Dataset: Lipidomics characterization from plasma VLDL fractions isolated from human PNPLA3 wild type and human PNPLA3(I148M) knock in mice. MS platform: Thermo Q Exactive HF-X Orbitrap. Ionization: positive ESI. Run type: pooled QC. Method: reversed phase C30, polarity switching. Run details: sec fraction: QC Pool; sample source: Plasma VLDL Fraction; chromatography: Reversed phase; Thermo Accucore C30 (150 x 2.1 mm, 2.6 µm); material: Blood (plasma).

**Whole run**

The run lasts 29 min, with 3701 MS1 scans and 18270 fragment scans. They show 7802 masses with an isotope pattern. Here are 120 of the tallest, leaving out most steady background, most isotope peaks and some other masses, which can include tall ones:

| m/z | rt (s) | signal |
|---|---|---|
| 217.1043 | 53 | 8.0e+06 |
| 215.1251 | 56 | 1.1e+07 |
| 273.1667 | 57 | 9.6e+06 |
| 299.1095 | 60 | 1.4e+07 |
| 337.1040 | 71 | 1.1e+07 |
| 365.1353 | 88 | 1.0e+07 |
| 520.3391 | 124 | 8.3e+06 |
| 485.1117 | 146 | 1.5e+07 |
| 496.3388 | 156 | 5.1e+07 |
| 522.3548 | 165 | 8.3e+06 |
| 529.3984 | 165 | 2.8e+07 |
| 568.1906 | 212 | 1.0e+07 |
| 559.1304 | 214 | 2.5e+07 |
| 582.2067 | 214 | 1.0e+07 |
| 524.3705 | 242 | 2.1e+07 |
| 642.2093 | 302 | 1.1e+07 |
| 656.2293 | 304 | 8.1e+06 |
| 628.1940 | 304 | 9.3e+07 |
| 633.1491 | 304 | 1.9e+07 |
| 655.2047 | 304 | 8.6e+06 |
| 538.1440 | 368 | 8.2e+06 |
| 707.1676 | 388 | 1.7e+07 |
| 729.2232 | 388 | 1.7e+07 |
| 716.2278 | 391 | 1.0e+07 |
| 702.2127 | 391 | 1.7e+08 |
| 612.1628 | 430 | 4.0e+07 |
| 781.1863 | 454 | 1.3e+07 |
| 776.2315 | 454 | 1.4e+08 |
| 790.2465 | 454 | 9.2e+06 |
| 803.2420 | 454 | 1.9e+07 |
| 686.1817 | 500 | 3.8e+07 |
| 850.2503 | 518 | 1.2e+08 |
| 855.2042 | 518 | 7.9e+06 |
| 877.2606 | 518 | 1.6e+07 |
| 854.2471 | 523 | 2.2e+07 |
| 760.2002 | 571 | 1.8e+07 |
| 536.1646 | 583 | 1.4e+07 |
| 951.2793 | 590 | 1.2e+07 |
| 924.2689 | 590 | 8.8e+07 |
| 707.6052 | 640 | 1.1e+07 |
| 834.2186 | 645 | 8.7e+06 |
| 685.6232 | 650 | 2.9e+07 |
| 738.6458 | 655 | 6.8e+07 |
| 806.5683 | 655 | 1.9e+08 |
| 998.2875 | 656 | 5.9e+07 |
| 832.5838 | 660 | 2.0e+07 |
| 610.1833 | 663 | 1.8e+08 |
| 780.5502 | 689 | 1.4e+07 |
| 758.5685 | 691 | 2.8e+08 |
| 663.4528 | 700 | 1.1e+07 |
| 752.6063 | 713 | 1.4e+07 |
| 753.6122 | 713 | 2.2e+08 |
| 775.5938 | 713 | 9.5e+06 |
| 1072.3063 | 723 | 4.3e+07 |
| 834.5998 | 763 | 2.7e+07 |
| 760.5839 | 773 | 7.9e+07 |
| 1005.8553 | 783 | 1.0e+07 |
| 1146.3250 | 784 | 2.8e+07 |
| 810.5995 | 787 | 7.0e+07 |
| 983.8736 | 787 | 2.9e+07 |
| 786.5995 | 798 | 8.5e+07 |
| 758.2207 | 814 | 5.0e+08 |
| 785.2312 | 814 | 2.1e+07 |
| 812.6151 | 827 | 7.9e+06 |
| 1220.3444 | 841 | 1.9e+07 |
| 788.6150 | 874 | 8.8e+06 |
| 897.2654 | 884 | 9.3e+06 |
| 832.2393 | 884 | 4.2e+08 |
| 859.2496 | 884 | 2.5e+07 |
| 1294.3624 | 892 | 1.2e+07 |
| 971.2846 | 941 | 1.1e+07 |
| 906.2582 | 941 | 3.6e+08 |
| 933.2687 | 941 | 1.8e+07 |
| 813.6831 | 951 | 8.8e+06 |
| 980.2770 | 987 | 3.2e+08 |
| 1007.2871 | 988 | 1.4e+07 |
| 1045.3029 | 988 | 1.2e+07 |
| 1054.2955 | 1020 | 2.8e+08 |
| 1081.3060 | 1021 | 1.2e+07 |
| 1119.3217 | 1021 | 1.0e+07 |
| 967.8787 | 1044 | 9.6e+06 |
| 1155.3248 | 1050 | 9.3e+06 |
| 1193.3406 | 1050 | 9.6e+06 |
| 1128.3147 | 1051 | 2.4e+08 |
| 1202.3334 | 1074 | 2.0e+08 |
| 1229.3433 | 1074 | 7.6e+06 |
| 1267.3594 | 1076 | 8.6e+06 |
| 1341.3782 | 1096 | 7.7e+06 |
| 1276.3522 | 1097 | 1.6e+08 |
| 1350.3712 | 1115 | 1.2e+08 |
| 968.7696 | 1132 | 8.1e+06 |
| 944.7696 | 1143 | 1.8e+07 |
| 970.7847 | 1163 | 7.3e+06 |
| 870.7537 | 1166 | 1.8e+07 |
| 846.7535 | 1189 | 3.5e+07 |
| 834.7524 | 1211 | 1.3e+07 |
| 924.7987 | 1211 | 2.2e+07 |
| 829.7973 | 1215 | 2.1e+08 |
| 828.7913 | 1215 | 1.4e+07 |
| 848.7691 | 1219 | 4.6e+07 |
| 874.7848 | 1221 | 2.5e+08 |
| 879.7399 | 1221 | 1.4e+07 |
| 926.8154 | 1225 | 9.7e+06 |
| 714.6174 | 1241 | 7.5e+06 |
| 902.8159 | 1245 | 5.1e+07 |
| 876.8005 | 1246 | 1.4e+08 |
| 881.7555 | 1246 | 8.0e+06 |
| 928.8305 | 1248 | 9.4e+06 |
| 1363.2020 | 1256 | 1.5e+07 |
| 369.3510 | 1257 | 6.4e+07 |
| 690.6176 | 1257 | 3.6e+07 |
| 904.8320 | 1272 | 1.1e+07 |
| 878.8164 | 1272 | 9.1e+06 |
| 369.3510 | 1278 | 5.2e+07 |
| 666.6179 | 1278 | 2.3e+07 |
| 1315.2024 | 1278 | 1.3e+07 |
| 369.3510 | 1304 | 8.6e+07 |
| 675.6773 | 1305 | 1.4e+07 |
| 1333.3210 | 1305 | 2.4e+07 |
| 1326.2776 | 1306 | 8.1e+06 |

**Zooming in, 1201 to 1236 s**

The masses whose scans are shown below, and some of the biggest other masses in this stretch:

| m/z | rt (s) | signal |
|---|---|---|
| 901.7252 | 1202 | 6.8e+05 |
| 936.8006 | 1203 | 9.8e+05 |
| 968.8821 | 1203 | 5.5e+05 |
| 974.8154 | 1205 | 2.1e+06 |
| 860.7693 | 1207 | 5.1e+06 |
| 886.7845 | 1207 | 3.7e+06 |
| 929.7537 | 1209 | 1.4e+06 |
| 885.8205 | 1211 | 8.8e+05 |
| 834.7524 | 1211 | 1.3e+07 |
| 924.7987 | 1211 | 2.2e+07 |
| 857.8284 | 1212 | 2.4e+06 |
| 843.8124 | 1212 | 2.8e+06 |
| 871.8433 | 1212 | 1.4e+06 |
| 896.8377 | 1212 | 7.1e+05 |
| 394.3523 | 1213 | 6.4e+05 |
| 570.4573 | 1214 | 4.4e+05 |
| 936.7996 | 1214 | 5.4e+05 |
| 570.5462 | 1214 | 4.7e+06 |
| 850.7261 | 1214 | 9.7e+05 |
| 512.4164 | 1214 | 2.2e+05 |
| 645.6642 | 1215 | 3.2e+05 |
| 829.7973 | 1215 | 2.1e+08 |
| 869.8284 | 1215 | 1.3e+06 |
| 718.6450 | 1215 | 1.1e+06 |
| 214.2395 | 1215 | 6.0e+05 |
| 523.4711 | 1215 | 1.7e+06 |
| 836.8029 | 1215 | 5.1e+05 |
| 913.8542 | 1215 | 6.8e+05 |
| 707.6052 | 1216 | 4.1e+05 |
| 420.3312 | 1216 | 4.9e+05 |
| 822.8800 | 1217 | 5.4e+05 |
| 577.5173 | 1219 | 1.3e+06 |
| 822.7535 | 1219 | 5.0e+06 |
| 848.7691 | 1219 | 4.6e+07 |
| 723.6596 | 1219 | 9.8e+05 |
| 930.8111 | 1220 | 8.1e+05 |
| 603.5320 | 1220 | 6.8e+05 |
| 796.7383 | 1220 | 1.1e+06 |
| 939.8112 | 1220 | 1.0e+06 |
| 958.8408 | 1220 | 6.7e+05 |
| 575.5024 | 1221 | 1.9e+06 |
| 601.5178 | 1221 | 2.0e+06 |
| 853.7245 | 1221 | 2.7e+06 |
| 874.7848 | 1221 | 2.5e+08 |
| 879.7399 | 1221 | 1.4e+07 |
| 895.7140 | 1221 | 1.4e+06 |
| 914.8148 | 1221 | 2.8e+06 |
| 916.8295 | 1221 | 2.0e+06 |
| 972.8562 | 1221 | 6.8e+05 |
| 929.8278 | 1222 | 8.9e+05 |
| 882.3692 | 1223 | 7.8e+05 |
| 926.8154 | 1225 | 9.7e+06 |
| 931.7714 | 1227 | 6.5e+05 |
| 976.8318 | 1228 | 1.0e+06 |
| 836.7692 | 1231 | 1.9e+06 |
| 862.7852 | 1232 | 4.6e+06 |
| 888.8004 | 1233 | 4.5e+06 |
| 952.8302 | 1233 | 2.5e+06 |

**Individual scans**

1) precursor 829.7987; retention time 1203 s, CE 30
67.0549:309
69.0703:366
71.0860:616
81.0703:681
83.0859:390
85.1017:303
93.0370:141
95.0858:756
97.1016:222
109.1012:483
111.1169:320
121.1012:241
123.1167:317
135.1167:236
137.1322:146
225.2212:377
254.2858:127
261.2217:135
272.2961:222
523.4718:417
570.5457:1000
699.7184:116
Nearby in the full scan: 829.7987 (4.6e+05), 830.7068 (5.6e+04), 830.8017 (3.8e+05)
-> Fragments with one fitting formula: 137.1322 C10H17+, 135.1167 C10H15+, 123.1167 C9H15+, 121.1012 C9H13+, 111.1169 C8H15+, 109.1012 C8H13+, 97.1016 C7H13+, 95.0858 C7H11+, 85.1017 C6H13+, 83.0859 C6H11+, 81.0703 C6H9+, 71.0860 C5H11+, 69.0703 C5H9+. Formula: undetermined. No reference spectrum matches.

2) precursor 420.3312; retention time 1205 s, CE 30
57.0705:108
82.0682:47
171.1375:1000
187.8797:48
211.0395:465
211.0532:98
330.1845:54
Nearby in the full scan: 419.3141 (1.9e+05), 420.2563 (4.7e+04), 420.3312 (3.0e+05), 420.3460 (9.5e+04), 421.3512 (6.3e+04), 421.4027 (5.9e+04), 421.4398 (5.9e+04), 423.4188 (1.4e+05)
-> Likely Triethylene glycol bis(2-ethylhexanoate), CCCCC(CC)C(=O)OCCOCCOCCOC(=O)C(CC)CCCC or a close isomer (C22H42O6, [M+NH4]+).
Assigned peaks: 57.0705 C4H9+; 171.1375 C10H19O2+
Candidates for C22H42O6 [M+NH4]+, with the chance of each: Triethylene glycol bis(2-ethylhexanoate), CCCCC(CC)C(=O)OCCOCCOCCOC(=O)C(CC)CCCC: 25%; 2-[2-(2-octanoyloxyethoxy)ethoxy]ethyl octanoate, CCCCCCCC(=O)OCCOCCOCCOC(=O)CCCCCCC: 3%; CCCC(CCC)C(=O)OCCOCCOCCOC(=O)C(CCC)CCC (in silico): 3%; not listed: 69%

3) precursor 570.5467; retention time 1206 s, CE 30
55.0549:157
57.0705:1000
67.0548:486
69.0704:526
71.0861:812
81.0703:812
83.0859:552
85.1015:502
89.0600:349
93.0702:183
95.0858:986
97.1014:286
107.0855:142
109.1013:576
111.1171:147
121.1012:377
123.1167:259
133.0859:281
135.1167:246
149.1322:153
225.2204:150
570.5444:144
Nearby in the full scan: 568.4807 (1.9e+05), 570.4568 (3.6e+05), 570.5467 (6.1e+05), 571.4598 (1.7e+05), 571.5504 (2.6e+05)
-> Fragments with one fitting formula: 149.1322 C11H17+, 135.1167 C10H15+, 133.0859 C6H13O3+, 123.1167 C9H15+, 121.1012 C9H13+, 111.1171 C8H15+, 109.1013 C8H13+, 107.0855 C8H11+, 97.1014 C7H13+, 95.0858 C7H11+, 93.0702 C7H9+, 89.0600 C4H9O2+, 85.1015 C6H13+, 83.0859 C6H11+, 81.0703 C6H9+, 71.0861 C5H11+, 69.0704 C5H9+, 67.0548 C5H7+. Often a marker: 133.0859 (polyethylene glycol unit), 89.0600 (polyethylene glycol unit); isomers are possible. Formula: undetermined. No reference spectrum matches.

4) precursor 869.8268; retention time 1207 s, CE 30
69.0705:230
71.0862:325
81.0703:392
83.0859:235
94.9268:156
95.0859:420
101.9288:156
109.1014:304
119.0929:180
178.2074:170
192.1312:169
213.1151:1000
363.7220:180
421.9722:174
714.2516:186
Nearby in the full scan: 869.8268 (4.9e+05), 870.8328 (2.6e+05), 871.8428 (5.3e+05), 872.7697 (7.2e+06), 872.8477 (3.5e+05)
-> Fragments with one fitting formula: 109.1014 C8H13+, 95.0859 C7H11+, 83.0859 C6H11+, 81.0703 C6H9+. Formula: undetermined. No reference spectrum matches.

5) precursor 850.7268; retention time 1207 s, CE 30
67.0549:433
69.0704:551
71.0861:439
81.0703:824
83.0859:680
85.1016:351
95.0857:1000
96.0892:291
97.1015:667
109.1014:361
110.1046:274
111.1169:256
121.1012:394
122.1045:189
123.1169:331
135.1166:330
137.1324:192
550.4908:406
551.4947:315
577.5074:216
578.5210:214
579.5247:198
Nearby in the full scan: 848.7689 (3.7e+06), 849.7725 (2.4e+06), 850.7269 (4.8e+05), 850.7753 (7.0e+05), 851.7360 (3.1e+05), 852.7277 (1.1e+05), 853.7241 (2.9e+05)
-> Fragments with one fitting formula: 137.1324 C10H17+, 135.1166 C10H15+, 123.1169 C9H15+, 121.1012 C9H13+, 111.1169 C8H15+, 109.1014 C8H13+, 97.1015 C7H13+, 95.0857 C7H11+, 85.1016 C6H13+, 83.0859 C6H11+, 81.0703 C6H9+, 71.0861 C5H11+, 69.0704 C5H9+. Formula: undetermined. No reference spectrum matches. The spectrum may be mixed.

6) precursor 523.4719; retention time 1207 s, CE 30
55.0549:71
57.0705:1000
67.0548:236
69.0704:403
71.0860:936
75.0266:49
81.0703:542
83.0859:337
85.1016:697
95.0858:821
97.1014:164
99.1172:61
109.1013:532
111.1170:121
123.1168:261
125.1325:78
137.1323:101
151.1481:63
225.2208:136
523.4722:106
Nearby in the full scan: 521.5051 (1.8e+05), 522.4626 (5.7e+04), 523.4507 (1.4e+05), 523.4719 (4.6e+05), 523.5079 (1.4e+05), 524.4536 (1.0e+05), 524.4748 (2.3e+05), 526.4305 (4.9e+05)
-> Likely formula C33H64O5 ([M+H-H2O]+, ion C33H63O4+). Likely class: Glycerolipids.
Assigned peaks: 55.0549 C4H7+; 57.0705 C4H9+; 67.0548 C5H7+; 69.0704 C5H9+; 71.0860 C5H11+; 81.0703 C6H9+; 83.0859 C6H11+; 85.1016 C6H13+; 95.0858 C7H11+; 97.1014 C7H13+; 99.1172 C7H15+; 109.1013 C8H13+; 111.1170 C8H15+; 123.1168 C9H15+; 125.1325 C9H17+; 137.1323 C10H17+; 151.1481 C11H19+; 225.2208 C15H29O+; 523.4722 precursor

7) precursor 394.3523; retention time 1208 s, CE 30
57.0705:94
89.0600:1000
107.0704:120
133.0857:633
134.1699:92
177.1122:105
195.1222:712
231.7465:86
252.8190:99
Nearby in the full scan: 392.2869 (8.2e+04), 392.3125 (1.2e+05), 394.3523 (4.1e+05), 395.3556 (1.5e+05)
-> Likely formula C21H44O5 ([M+NH4]+, ion C21H48NO5+). Likely class: Organooxygen compounds.
Assigned peaks: 57.0705 C4H9+; 107.0704 C4H11O3+; 195.1222 C8H19O5+
Candidates for C21H44O5 [M+NH4]+, with the chance of each: 2-[2-[2-(2-tridecoxyethoxy)ethoxy]ethoxy]ethanol, CCCCCCCCCCCCCOCCOCCOCCOCCO: 9%; 2-[2-[2-(2-tridecan-7-yloxyethoxy)ethoxy]ethoxy]ethanol, CCCCCCC(CCCCCC)OCCOCCOCCOCCO: 6%; CCCCCCCCCCCC(C)OCCOCCOCCOCCO (in silico): 4%; not listed: 81%

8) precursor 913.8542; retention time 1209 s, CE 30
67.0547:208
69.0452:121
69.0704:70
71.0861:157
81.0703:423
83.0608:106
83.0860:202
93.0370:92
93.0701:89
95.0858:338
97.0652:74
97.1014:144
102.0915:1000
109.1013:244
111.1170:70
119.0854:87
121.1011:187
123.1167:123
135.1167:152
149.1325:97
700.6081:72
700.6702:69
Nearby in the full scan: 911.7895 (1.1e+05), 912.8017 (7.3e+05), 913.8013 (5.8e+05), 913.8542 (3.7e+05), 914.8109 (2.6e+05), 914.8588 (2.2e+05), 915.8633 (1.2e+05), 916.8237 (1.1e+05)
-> Fragments with one fitting formula: 149.1325 C11H17+, 135.1167 C10H15+, 123.1167 C9H15+, 121.1011 C9H13+, 119.0854 C9H11+, 111.1170 C8H15+, 109.1013 C8H13+, 102.0915 C5H12NO+, 97.1014 C7H13+, 97.0652 C6H9O+, 95.0858 C7H11+, 93.0701 C7H9+, 83.0860 C6H11+, 83.0608 C4H7N2+, 81.0703 C6H9+, 71.0861 C5H11+, 69.0704 C5H9+, 69.0452 C3H5N2+, 67.0547 C5H7+. Formula: undetermined. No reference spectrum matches. The spectrum may be mixed.

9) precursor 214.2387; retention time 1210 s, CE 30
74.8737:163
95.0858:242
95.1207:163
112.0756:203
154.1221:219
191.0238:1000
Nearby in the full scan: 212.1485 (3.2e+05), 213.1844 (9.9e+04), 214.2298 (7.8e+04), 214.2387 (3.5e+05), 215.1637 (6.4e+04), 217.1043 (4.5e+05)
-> Formula: undetermined. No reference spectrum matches.

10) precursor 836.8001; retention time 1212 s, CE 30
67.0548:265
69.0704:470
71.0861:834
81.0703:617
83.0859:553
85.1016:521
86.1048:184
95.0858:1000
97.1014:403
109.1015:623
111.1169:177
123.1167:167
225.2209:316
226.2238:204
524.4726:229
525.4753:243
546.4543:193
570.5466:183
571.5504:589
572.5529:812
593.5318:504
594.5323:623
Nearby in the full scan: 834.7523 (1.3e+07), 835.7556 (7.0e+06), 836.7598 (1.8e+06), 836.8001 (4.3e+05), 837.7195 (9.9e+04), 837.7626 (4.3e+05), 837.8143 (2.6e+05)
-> Fragments with one fitting formula: 123.1167 C9H15+, 111.1169 C8H15+, 109.1015 C8H13+, 97.1014 C7H13+, 95.0858 C7H11+, 85.1016 C6H13+, 83.0859 C6H11+, 81.0703 C6H9+, 71.0861 C5H11+, 69.0704 C5H9+, 67.0548 C5H7+. Formula: undetermined. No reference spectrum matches. The spectrum may be mixed.

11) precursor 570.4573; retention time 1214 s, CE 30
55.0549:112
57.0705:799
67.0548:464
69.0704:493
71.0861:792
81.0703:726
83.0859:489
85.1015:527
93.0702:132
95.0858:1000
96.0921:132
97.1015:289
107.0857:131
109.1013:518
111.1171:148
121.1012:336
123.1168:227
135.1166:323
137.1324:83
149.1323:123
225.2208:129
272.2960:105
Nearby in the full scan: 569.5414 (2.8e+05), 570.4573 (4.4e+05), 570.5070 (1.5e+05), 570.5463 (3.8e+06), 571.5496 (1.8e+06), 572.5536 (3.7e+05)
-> Fragments with one fitting formula: 149.1323 C11H17+, 137.1324 C10H17+, 135.1166 C10H15+, 123.1168 C9H15+, 121.1012 C9H13+, 111.1171 C8H15+, 109.1013 C8H13+, 107.0857 C8H11+, 97.1015 C7H13+, 95.0858 C7H11+, 93.0702 C7H9+, 85.1015 C6H13+, 83.0859 C6H11+, 81.0703 C6H9+, 71.0861 C5H11+, 69.0704 C5H9+, 67.0548 C5H7+. Formula: undetermined. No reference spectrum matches. The spectrum may be mixed.

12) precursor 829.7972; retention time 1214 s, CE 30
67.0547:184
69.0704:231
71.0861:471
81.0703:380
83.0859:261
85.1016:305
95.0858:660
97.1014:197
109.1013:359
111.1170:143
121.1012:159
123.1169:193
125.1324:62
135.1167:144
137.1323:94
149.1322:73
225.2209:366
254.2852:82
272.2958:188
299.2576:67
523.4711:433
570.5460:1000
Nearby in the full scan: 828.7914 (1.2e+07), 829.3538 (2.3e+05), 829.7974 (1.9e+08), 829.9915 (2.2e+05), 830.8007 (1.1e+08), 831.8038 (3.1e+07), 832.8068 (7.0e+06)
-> Fragments with one fitting formula: 149.1322 C11H17+, 137.1323 C10H17+, 135.1167 C10H15+, 125.1324 C9H17+, 123.1169 C9H15+, 121.1012 C9H13+, 111.1170 C8H15+, 109.1013 C8H13+, 97.1014 C7H13+, 95.0858 C7H11+, 85.1016 C6H13+, 83.0859 C6H11+, 81.0703 C6H9+, 71.0861 C5H11+, 69.0704 C5H9+, 67.0547 C5H7+. Formula: undetermined. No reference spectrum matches.

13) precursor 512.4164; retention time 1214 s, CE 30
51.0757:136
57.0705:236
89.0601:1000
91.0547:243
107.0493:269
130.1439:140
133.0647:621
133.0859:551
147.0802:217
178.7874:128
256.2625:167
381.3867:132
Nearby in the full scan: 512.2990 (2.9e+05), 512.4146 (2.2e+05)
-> Fragments with one fitting formula: 147.0802 C10H11O+, 133.0859 C6H13O3+, 107.0493 C7H7O+, 91.0547 C7H7+, 89.0601 C4H9O2+. Often a marker: 133.0859 (polyethylene glycol unit), 91.0547 (benzyl or tropylium), 89.0601 (polyethylene glycol unit); isomers are possible. Formula: undetermined. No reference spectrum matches. The spectrum may be mixed.

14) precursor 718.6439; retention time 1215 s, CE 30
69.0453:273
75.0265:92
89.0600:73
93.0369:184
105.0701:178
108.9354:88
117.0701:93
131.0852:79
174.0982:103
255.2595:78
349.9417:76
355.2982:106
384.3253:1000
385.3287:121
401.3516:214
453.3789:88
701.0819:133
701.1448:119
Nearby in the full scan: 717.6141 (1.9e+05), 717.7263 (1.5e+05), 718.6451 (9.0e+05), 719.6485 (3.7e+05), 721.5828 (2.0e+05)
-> Fragments with one fitting formula: 131.0852 C10H11+, 117.0701 C9H9+, 105.0701 C8H9+, 89.0600 C4H9O2+. Formula: undetermined. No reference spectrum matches.

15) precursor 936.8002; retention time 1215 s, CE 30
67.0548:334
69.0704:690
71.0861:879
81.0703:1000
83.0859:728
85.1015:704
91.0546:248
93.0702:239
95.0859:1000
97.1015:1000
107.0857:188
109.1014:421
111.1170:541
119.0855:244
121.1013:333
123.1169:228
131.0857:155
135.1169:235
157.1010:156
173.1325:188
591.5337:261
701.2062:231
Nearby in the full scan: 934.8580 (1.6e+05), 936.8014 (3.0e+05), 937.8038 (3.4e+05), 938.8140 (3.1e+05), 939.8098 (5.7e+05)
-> Likely formula C60H102O6 ([M+NH4]+, ion C60H106NO6+). Likely class: Glycerolipids.
Assigned peaks: 67.0548 C5H7+; 69.0704 C5H9+; 71.0861 C5H11+; 81.0703 C6H9+; 83.0859 C6H11+; 85.1015 C6H13+; 91.0546 C7H7+; 93.0702 C7H9+; 95.0859 C7H11+; 97.1015 C7H13+; 107.0857 C8H11+; 109.1014 C8H13+; 111.1170 C8H15+; 119.0855 C9H11+; 121.1013 C9H13+; 123.1169 C9H15+; 131.0857 C10H11+; 135.1169 C10H15+; 157.1010 C12H13+; 173.1325 C13H17+; 591.5337 C38H71O4+

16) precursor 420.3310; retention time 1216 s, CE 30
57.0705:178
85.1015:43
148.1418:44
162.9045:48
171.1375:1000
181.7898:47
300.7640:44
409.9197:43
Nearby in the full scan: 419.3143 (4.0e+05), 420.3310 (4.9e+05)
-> Likely Triethylene glycol bis(2-ethylhexanoate), CCCCC(CC)C(=O)OCCOCCOCCOC(=O)C(CC)CCCC or a close isomer (C22H42O6, [M+NH4]+).
Assigned peaks: 57.0705 C4H9+; 85.1015 C6H13+; 171.1375 C10H19O2+
Candidates for C22H42O6 [M+NH4]+, with the chance of each: Triethylene glycol bis(2-ethylhexanoate), CCCCC(CC)C(=O)OCCOCCOCCOC(=O)C(CC)CCCC: 38%; not listed: 62%

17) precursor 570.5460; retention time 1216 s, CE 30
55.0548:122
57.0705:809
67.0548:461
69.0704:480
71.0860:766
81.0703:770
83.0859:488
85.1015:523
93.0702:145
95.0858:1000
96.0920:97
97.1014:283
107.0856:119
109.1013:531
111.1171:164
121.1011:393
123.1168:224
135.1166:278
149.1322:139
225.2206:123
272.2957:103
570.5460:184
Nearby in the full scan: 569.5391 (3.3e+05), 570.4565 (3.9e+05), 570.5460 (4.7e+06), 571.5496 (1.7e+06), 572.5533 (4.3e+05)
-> Fragments with one fitting formula: 149.1322 C11H17+, 135.1166 C10H15+, 123.1168 C9H15+, 121.1011 C9H13+, 111.1171 C8H15+, 109.1013 C8H13+, 107.0856 C8H11+, 97.1014 C7H13+, 95.0858 C7H11+, 93.0702 C7H9+, 85.1015 C6H13+, 83.0859 C6H11+, 81.0703 C6H9+, 71.0860 C5H11+, 69.0704 C5H9+, 67.0548 C5H7+. Formula: undetermined. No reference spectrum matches.

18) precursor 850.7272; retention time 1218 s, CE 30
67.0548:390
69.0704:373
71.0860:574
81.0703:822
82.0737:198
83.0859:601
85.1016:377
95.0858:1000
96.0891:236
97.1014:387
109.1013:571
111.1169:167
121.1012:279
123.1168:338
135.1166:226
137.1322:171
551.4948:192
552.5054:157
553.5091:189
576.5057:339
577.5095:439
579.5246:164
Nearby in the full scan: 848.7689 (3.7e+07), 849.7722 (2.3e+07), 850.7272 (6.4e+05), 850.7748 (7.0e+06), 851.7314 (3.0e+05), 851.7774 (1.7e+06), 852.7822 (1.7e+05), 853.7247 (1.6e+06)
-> Fragments with one fitting formula: 137.1322 C10H17+, 135.1166 C10H15+, 123.1168 C9H15+, 121.1012 C9H13+, 111.1169 C8H15+, 109.1013 C8H13+, 97.1014 C7H13+, 95.0858 C7H11+, 85.1016 C6H13+, 83.0859 C6H11+, 81.0703 C6H9+, 71.0860 C5H11+, 69.0704 C5H9+, 67.0548 C5H7+. Formula: undetermined. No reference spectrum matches. The spectrum may be mixed.

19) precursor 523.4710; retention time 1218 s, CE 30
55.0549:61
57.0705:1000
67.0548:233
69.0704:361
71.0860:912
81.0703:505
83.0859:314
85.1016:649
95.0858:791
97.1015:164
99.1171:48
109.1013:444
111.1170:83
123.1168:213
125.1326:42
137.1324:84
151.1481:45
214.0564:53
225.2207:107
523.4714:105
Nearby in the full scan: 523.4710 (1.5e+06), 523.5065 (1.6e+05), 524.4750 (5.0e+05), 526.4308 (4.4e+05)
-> Likely formula C33H64O5 ([M+H-H2O]+, ion C33H63O4+). Likely class: Glycerolipids.
Assigned peaks: 55.0549 C4H7+; 57.0705 C4H9+; 67.0548 C5H7+; 69.0704 C5H9+; 71.0860 C5H11+; 81.0703 C6H9+; 83.0859 C6H11+; 85.1016 C6H13+; 95.0858 C7H11+; 97.1015 C7H13+; 99.1171 C7H15+; 109.1013 C8H13+; 111.1170 C8H15+; 123.1168 C9H15+; 125.1326 C9H17+; 137.1324 C10H17+; 151.1481 C11H19+; 225.2207 C15H29O+; 523.4714 precursor

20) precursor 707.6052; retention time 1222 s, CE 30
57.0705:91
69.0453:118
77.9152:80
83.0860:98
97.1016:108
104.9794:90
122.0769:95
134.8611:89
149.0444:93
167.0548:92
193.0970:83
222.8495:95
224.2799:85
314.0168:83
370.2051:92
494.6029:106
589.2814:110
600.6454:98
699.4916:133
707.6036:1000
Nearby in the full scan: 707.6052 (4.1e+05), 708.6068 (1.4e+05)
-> Ion formula probably C44H80N2NaO3+. This ion alone may not settle the call.

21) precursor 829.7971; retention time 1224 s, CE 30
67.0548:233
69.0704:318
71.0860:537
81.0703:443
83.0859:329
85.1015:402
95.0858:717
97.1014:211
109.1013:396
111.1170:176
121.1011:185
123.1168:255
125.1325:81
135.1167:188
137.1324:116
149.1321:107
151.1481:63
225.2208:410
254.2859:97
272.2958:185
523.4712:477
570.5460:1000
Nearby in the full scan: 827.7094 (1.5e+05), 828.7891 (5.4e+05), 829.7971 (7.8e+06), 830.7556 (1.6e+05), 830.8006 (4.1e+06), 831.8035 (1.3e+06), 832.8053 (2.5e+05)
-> Fragments with one fitting formula: 151.1481 C11H19+, 137.1324 C10H17+, 135.1167 C10H15+, 125.1325 C9H17+, 123.1168 C9H15+, 121.1011 C9H13+, 111.1170 C8H15+, 109.1013 C8H13+, 97.1014 C7H13+, 95.0858 C7H11+, 85.1015 C6H13+, 83.0859 C6H11+, 81.0703 C6H9+, 71.0860 C5H11+, 69.0704 C5H9+, 67.0548 C5H7+. Formula: undetermined. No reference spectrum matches.

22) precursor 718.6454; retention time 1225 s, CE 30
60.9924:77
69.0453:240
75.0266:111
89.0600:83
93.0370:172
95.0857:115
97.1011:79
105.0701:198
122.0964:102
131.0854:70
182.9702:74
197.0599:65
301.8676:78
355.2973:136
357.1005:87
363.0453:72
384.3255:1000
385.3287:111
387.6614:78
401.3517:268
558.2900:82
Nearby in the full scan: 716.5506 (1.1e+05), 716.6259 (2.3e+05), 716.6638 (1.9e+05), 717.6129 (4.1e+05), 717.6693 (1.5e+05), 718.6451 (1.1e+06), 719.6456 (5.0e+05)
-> Fragments with one fitting formula: 131.0854 C10H11+, 122.0964 C8H12N+, 105.0701 C8H9+, 97.1011 C7H13+, 95.0857 C7H11+, 89.0600 C4H9O2+, 69.0453 C3H5N2+. Ranked ion formulas (unconfirmed): C44H84N3O4+, score 0.45. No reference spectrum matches.

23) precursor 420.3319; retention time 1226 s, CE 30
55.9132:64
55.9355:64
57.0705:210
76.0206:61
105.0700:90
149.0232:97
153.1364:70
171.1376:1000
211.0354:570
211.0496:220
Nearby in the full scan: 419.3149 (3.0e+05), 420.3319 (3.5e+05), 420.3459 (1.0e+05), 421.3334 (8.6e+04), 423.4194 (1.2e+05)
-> Likely Triethylene glycol bis(2-ethylhexanoate), CCCCC(CC)C(=O)OCCOCCOCCOC(=O)C(CC)CCCC or a close isomer (C22H42O6, [M+NH4]+).
Assigned peaks: 57.0705 C4H9+; 105.0700 C8H9+; 171.1376 C10H19O2+
Candidates for C22H42O6 [M+NH4]+, with the chance of each: Triethylene glycol bis(2-ethylhexanoate), CCCCC(CC)C(=O)OCCOCCOCCOC(=O)C(CC)CCCC: 25%; 2-[2-(2-octanoyloxyethoxy)ethoxy]ethyl octanoate, CCCCCCCC(=O)OCCOCCOCCOC(=O)CCCCCCC: 3%; CCCC(CCC)C(=O)OCCOCCOCCOC(=O)C(CCC)CCC (in silico): 3%; not listed: 69%

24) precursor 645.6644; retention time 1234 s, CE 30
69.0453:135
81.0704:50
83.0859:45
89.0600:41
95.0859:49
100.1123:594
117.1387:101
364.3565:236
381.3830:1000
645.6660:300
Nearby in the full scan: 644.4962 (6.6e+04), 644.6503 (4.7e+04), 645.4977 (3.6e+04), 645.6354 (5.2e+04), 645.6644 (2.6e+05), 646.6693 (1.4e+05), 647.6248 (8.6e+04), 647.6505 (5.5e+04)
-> Fragments with one fitting formula: 117.1387 C6H17N2+, 100.1123 C6H14N+, 69.0453 C3H5N2+. Formula: undetermined. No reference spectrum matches.

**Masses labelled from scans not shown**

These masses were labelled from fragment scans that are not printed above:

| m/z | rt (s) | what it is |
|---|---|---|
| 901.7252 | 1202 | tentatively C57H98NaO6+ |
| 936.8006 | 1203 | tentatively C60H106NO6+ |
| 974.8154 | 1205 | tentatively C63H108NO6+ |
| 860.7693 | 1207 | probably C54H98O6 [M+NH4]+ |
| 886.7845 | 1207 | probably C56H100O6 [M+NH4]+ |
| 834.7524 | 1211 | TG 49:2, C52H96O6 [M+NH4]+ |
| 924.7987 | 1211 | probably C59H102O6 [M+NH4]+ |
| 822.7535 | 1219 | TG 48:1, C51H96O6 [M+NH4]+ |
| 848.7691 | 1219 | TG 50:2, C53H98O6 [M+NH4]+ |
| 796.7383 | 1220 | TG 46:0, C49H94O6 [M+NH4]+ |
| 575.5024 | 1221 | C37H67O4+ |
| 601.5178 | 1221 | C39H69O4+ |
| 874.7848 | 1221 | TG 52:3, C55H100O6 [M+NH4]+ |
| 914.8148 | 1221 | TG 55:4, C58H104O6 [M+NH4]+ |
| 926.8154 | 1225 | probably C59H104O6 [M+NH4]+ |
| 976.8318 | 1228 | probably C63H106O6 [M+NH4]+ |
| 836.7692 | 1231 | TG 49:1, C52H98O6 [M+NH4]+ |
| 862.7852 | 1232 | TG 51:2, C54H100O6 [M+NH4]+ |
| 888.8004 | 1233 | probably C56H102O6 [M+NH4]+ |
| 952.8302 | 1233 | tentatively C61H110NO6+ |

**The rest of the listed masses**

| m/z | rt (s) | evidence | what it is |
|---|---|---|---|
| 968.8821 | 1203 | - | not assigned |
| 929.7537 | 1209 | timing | probably [M+Na]+ of the molecule that gives 924.7987 (C59H102O6) |
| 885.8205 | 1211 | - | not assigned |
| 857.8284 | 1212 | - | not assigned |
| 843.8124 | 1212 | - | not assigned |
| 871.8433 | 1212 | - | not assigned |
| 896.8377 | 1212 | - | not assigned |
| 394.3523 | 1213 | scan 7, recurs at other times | probably C21H44O5 [M+NH4]+ (perhaps background, or a peak's tail) |
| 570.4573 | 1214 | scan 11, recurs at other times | not assigned (perhaps background, or a peak's tail) |
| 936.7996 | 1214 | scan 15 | probably C60H102O6 [M+NH4]+ |
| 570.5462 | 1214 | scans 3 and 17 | not assigned |
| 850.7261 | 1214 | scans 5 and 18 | not assigned |
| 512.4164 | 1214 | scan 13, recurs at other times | not assigned (perhaps background, or a peak's tail) |
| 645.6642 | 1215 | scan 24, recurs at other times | not assigned (perhaps background, or a peak's tail) |
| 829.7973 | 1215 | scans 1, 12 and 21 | not assigned |
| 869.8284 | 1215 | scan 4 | not assigned |
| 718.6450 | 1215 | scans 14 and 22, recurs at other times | not assigned (perhaps background, or a peak's tail) |
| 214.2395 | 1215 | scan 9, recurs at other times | not assigned (perhaps background, or a peak's tail) |
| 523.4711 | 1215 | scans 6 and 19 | probably C33H64O5 [M+H-H2O]+ |
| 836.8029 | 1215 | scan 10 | not assigned |
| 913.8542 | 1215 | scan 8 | not assigned |
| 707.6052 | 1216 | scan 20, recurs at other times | tentatively C44H80N2NaO3+ (perhaps background, or a peak's tail) |
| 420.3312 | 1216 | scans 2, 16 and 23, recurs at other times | likely Triethylene glycol bis(2-ethylhexanoate) or an isomer, C22H42O6 [M+NH4]+, usually a lab contaminant (perhaps background, or a peak's tail) |
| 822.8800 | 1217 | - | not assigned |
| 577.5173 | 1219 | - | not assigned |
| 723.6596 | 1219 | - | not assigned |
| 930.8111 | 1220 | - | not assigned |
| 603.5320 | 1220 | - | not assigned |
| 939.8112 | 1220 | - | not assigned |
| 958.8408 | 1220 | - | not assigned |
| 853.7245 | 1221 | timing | probably [M+Na]+ of the molecule that gives 848.7691 (TG 50:2) |
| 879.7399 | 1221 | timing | probably [M+Na]+ of the molecule that gives 874.7848 (TG 52:3) |
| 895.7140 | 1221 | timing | probably [M+K]+ of the molecule that gives 874.7848 (TG 52:3) |
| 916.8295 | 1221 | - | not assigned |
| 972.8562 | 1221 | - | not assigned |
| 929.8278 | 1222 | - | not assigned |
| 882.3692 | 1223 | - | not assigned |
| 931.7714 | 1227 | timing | probably [M+Na]+ of the molecule that gives 926.8154 (C59H104O6) |

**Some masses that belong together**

- At 1211 s, 2 masses probably come from one molecule, C59H102O6: 924.7987 [M+NH4]+ and 929.7537 [M+Na]+.
- At 1219 s, 2 masses probably come from one molecule, TG 50:2 (C53H98O6): 848.7691 [M+NH4]+ and 853.7245 [M+Na]+.
- At 1221 s, 3 masses probably come from one molecule, TG 52:3 (C55H100O6): 874.7848 [M+NH4]+, 879.7399 [M+Na]+ and 895.7140 [M+K]+.
- At 1225 s, 2 masses probably come from one molecule, C59H104O6: 926.8154 [M+NH4]+ and 931.7714 [M+Na]+.